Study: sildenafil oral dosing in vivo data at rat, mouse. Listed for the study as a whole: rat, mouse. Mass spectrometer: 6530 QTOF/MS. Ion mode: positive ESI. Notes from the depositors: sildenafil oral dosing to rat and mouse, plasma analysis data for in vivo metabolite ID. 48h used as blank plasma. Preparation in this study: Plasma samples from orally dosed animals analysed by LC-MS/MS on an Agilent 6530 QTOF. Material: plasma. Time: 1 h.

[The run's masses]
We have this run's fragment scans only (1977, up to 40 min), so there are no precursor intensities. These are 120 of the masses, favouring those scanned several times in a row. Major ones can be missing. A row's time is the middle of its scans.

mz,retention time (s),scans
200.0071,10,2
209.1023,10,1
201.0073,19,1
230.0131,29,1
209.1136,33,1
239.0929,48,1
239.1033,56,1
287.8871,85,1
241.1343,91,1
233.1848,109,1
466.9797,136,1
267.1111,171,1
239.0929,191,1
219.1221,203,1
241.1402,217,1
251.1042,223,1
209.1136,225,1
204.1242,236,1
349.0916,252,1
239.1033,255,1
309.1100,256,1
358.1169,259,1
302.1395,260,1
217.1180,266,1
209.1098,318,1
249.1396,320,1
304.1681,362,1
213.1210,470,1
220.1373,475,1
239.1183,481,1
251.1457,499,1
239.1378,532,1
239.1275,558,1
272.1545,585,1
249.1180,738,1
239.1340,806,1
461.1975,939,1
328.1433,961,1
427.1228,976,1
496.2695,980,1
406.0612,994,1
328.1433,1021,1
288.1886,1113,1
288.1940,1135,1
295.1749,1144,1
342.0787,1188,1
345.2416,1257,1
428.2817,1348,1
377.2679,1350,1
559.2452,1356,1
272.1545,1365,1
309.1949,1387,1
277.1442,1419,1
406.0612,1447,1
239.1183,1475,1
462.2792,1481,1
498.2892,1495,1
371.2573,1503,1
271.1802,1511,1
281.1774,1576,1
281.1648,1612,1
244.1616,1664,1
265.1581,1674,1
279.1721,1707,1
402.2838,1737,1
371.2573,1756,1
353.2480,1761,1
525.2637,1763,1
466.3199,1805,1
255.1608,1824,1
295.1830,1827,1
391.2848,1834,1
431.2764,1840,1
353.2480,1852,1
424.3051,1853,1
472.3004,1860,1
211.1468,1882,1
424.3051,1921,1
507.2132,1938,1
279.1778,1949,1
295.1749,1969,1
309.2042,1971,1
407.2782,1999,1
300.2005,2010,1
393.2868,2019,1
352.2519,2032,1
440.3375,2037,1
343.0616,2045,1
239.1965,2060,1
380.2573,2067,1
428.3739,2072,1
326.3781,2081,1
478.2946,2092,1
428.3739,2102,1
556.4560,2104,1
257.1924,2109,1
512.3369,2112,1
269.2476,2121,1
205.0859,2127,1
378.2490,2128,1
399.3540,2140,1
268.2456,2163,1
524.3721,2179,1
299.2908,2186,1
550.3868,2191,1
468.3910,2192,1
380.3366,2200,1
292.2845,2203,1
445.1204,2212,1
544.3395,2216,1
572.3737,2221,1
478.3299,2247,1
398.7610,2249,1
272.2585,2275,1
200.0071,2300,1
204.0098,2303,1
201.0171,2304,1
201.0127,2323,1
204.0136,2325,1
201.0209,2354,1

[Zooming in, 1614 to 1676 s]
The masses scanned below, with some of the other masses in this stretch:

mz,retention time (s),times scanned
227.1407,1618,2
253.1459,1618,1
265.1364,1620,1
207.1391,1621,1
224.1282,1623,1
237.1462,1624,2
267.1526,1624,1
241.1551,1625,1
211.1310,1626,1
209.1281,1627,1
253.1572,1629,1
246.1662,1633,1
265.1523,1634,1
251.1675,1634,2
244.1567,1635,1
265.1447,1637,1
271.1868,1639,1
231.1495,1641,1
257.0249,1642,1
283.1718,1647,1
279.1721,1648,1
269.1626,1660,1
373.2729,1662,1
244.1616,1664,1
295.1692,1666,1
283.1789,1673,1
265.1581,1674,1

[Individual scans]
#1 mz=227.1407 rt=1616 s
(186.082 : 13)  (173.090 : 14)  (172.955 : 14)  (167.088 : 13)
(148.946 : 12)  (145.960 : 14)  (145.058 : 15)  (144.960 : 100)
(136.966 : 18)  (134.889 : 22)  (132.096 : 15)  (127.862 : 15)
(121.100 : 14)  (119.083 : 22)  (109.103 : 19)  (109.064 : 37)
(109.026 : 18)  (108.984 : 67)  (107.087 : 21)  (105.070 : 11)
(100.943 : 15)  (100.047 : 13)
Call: Low-mass fragments fit 105.070 C8H9+.

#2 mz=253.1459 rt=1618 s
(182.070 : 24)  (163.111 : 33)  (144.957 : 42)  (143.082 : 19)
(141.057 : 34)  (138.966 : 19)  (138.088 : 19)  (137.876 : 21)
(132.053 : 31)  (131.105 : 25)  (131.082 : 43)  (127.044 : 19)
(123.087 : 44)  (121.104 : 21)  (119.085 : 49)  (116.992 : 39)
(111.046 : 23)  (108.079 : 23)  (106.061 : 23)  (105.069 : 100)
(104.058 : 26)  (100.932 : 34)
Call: Precursor loses C5H8O4 to 121.104.

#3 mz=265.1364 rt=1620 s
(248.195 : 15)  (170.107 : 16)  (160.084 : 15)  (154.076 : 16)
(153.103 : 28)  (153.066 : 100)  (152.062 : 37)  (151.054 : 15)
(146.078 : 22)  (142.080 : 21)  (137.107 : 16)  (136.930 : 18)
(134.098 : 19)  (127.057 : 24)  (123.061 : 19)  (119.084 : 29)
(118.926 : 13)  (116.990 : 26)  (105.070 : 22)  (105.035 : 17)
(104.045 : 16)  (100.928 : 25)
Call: Low-mass fragments fit 153.103 C8H13N2O+, 137.107 C8H13N2+, 105.070 C8H9+.

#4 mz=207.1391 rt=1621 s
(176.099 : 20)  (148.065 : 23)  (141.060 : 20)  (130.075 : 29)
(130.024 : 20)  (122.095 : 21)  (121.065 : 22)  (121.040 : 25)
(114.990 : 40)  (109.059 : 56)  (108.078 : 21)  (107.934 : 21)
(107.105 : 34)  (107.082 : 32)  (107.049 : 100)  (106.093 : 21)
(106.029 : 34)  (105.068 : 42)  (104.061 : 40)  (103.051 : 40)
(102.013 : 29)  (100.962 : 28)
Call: Precursor loses C3H9N to 148.065.

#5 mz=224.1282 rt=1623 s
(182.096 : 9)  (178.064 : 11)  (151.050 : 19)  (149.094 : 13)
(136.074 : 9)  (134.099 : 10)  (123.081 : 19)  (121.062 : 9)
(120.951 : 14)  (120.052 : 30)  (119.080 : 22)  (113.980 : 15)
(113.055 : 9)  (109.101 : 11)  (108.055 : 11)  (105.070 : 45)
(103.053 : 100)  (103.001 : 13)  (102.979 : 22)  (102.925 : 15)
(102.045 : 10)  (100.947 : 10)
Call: Ion formula C12H18NO3+; adduct and structure open.
Peaks:
103.053: C8H7+ (loss of C4H11NO3)
105.070: C8H9+ (loss of C4H9NO3)
109.101: C8H13+ (loss of C4H5NO3)
178.064: C10H10O3+•

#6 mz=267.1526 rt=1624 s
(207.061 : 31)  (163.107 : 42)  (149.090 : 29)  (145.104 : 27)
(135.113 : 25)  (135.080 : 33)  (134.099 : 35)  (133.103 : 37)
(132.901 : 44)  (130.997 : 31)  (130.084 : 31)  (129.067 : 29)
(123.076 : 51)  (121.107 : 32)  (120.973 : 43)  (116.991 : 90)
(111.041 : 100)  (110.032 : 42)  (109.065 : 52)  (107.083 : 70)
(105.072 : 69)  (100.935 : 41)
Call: Low-mass fragments fit 109.065 C7H9O+.

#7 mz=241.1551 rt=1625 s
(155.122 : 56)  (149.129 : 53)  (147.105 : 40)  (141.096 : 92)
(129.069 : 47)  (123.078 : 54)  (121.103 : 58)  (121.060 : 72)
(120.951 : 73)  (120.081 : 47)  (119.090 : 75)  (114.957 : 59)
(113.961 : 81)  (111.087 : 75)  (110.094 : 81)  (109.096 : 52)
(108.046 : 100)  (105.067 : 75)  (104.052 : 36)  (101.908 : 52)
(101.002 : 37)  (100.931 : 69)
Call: Ion formula probably C12H21N2O3+. Much of the strong signal is not assigned to this ion.

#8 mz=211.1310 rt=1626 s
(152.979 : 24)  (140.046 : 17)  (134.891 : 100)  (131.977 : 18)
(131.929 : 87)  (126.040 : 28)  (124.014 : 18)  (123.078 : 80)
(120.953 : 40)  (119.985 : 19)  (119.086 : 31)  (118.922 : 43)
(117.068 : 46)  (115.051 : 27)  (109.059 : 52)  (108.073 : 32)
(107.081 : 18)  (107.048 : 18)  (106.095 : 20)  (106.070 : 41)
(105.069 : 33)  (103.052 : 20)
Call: Low-mass fragments fit 140.046 C5H6N3O2+.

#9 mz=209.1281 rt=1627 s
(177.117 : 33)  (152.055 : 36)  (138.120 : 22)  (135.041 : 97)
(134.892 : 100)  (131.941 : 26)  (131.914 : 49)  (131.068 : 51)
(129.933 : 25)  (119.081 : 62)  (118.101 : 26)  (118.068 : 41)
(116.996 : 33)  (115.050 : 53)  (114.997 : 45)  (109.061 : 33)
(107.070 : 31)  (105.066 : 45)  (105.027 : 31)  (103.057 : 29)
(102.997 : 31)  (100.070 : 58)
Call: Ion formula probably C11H17N2O2+. This scan alone may not settle the call. Much of the strong signal is not assigned to this ion.

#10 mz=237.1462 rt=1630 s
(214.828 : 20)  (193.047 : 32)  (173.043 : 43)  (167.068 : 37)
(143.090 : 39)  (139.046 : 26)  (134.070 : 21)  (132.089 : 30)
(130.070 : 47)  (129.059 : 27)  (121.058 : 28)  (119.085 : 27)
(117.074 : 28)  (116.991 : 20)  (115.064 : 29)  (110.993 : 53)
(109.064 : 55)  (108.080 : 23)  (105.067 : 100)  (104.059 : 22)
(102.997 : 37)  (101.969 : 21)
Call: Unassigned.

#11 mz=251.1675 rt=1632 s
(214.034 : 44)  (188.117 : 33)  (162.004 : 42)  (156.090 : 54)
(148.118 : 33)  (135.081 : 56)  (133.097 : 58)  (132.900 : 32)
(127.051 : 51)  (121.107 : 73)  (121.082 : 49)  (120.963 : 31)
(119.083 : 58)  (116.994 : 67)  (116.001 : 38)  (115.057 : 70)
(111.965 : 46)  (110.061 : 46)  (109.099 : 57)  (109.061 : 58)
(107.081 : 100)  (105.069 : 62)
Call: No annotation.

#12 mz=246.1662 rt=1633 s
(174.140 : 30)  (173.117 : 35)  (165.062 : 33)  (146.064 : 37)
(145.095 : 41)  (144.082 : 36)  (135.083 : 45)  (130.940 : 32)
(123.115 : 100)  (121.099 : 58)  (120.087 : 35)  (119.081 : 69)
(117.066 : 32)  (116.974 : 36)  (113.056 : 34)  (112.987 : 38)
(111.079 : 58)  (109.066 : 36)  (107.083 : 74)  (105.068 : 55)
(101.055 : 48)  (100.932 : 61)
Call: No annotation.

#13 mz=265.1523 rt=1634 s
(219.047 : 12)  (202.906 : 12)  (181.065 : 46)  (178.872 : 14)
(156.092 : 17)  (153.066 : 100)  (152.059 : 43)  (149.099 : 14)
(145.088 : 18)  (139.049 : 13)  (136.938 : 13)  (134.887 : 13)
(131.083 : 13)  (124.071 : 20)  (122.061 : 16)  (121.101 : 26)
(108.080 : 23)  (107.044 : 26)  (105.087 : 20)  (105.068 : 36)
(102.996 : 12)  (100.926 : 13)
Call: Low-mass fragments fit 121.101 C9H13+.

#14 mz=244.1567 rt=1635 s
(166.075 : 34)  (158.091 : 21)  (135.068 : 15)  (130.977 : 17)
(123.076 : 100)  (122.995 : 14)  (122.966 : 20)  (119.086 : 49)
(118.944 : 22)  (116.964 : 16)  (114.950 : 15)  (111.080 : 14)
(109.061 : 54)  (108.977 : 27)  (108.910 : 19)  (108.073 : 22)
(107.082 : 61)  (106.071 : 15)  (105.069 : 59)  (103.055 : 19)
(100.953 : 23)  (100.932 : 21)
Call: Not annotated.

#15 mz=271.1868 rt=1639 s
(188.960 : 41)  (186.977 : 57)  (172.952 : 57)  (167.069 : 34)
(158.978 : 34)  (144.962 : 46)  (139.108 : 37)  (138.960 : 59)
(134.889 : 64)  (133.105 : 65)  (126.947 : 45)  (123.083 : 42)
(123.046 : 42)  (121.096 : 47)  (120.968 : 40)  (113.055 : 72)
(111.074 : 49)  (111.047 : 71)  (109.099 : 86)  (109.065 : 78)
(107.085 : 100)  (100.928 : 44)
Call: No confident match or formula.

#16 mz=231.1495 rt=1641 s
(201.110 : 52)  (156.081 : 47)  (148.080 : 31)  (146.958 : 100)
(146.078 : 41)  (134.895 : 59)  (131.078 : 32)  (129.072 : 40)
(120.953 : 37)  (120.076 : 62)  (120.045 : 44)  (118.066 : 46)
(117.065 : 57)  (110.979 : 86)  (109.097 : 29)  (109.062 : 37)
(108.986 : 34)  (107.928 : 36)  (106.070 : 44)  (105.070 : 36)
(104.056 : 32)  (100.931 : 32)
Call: Low-mass fragments fit 156.081 C11H10N+, 118.066 C8H8N+, 105.070 C8H9+.

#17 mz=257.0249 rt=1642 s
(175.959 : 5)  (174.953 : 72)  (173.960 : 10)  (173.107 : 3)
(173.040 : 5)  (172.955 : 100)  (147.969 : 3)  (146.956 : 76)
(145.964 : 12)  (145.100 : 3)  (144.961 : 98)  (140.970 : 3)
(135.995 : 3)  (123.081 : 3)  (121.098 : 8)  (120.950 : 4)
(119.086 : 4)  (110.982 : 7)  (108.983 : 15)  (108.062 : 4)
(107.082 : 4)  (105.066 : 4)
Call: Likely inorganic or metal-containing ion.

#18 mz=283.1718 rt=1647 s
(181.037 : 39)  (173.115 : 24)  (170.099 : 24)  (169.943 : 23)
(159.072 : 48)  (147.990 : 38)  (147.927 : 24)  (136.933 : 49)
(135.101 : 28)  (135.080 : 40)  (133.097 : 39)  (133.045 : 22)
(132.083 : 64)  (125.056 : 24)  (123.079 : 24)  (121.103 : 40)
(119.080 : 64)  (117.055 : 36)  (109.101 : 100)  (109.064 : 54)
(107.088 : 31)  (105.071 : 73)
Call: Low-mass fragments fit 109.101 C8H13+, 105.071 C8H9+.

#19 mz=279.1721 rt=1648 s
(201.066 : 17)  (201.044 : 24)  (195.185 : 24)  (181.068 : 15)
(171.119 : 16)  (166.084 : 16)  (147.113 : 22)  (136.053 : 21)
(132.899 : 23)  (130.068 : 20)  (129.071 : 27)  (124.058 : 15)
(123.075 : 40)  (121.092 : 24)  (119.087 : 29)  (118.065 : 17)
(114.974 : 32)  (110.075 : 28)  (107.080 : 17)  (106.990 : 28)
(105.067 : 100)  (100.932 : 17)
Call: Low-mass fragments fit 147.113 C6H15N2O2+, 129.071 C10H9+, 118.065 C8H8N+.

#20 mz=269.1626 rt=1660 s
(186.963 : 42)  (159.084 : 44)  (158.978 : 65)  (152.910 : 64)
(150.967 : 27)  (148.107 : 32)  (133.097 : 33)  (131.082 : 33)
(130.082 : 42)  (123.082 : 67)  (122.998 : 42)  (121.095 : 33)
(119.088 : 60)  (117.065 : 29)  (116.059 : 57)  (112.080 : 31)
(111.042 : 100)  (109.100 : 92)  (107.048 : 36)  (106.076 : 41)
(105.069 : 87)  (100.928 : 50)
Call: Low-mass fragments fit 133.097 C5H13N2O2+, 105.069 C8H9+.

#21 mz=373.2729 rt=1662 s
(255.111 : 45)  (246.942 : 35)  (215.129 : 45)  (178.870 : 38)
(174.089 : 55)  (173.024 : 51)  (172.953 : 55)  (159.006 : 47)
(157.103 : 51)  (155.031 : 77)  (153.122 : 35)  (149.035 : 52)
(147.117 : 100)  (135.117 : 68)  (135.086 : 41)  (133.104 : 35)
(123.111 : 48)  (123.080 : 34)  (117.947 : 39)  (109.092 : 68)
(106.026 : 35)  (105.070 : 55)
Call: Ion formula probably C24H37O3+. This scan alone may not settle the call. Much of the strong signal is not assigned to this ion.

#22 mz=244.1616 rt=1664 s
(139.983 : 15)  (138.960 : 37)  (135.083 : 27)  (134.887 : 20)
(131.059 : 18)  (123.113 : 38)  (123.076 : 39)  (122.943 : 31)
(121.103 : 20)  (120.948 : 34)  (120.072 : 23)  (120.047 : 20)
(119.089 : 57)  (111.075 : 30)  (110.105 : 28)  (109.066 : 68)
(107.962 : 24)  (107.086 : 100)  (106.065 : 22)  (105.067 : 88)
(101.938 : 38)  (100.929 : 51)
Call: No confident match or formula.

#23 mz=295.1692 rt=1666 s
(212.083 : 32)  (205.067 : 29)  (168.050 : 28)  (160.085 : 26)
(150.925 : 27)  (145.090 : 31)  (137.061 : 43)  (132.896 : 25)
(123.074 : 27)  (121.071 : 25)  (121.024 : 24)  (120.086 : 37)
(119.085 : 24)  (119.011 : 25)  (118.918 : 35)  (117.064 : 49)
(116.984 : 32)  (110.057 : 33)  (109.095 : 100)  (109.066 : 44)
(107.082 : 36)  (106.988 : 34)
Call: Low-mass fragments fit 119.085 C9H11+, 109.066 C7H9O+, 107.082 C3H11N2O2+.

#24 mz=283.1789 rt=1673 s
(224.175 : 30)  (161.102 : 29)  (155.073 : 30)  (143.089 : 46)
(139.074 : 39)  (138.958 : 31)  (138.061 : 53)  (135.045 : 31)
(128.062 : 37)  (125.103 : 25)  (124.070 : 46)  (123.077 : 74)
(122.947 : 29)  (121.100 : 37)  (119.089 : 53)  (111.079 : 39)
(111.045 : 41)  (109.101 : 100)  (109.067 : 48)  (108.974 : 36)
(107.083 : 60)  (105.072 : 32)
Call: Low-mass fragments fit 109.101 C8H13+.

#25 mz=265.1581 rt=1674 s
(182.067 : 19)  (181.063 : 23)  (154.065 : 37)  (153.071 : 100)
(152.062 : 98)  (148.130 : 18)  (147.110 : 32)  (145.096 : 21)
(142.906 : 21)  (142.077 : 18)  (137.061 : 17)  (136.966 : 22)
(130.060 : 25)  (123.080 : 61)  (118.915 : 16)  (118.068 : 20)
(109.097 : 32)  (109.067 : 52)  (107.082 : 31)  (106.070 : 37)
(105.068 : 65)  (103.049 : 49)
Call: Ion formula probably C19H21O+. This scan alone may not settle the call. Much of the strong signal is not assigned to this ion.

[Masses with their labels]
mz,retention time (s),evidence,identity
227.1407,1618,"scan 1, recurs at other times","no label (perhaps background, or a peak's tail)"
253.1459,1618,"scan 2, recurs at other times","no label (perhaps background, or a peak's tail)"
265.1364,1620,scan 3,no label
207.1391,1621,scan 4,no label
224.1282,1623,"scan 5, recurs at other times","C12H18NO3+ (perhaps background, or a peak's tail)"
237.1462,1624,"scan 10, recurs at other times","no label (perhaps background, or a peak's tail)"
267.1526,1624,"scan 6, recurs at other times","no label (perhaps background, or a peak's tail)"
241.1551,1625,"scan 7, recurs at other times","tentatively C12H21N2O3+ (the spectrum may be mixed) (perhaps background, or a peak's tail)"
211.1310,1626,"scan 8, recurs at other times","no label (perhaps background, or a peak's tail)"
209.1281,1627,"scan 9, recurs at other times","tentatively C11H17N2O2+ (the spectrum may be mixed) (perhaps background, or a peak's tail)"
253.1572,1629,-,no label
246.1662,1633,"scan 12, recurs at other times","no label (perhaps background, or a peak's tail)"
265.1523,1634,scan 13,no label
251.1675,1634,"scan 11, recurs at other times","no label (perhaps background, or a peak's tail)"
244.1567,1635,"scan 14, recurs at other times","no label (perhaps background, or a peak's tail)"
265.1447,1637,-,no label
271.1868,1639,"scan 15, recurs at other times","no label (perhaps background, or a peak's tail)"
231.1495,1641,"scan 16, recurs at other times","no label (perhaps background, or a peak's tail)"
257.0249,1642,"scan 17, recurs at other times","probably an inorganic or metal-containing ion (perhaps background, or a peak's tail)"
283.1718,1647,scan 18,no label
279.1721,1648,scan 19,no label
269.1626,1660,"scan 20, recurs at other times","no label (perhaps background, or a peak's tail)"
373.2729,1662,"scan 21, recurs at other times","tentatively C24H37O3+ (the spectrum may be mixed) (perhaps background, or a peak's tail)"
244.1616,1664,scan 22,no label
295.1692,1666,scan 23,no label
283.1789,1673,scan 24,no label
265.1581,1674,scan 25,tentatively C19H21O+ (the spectrum may be mixed)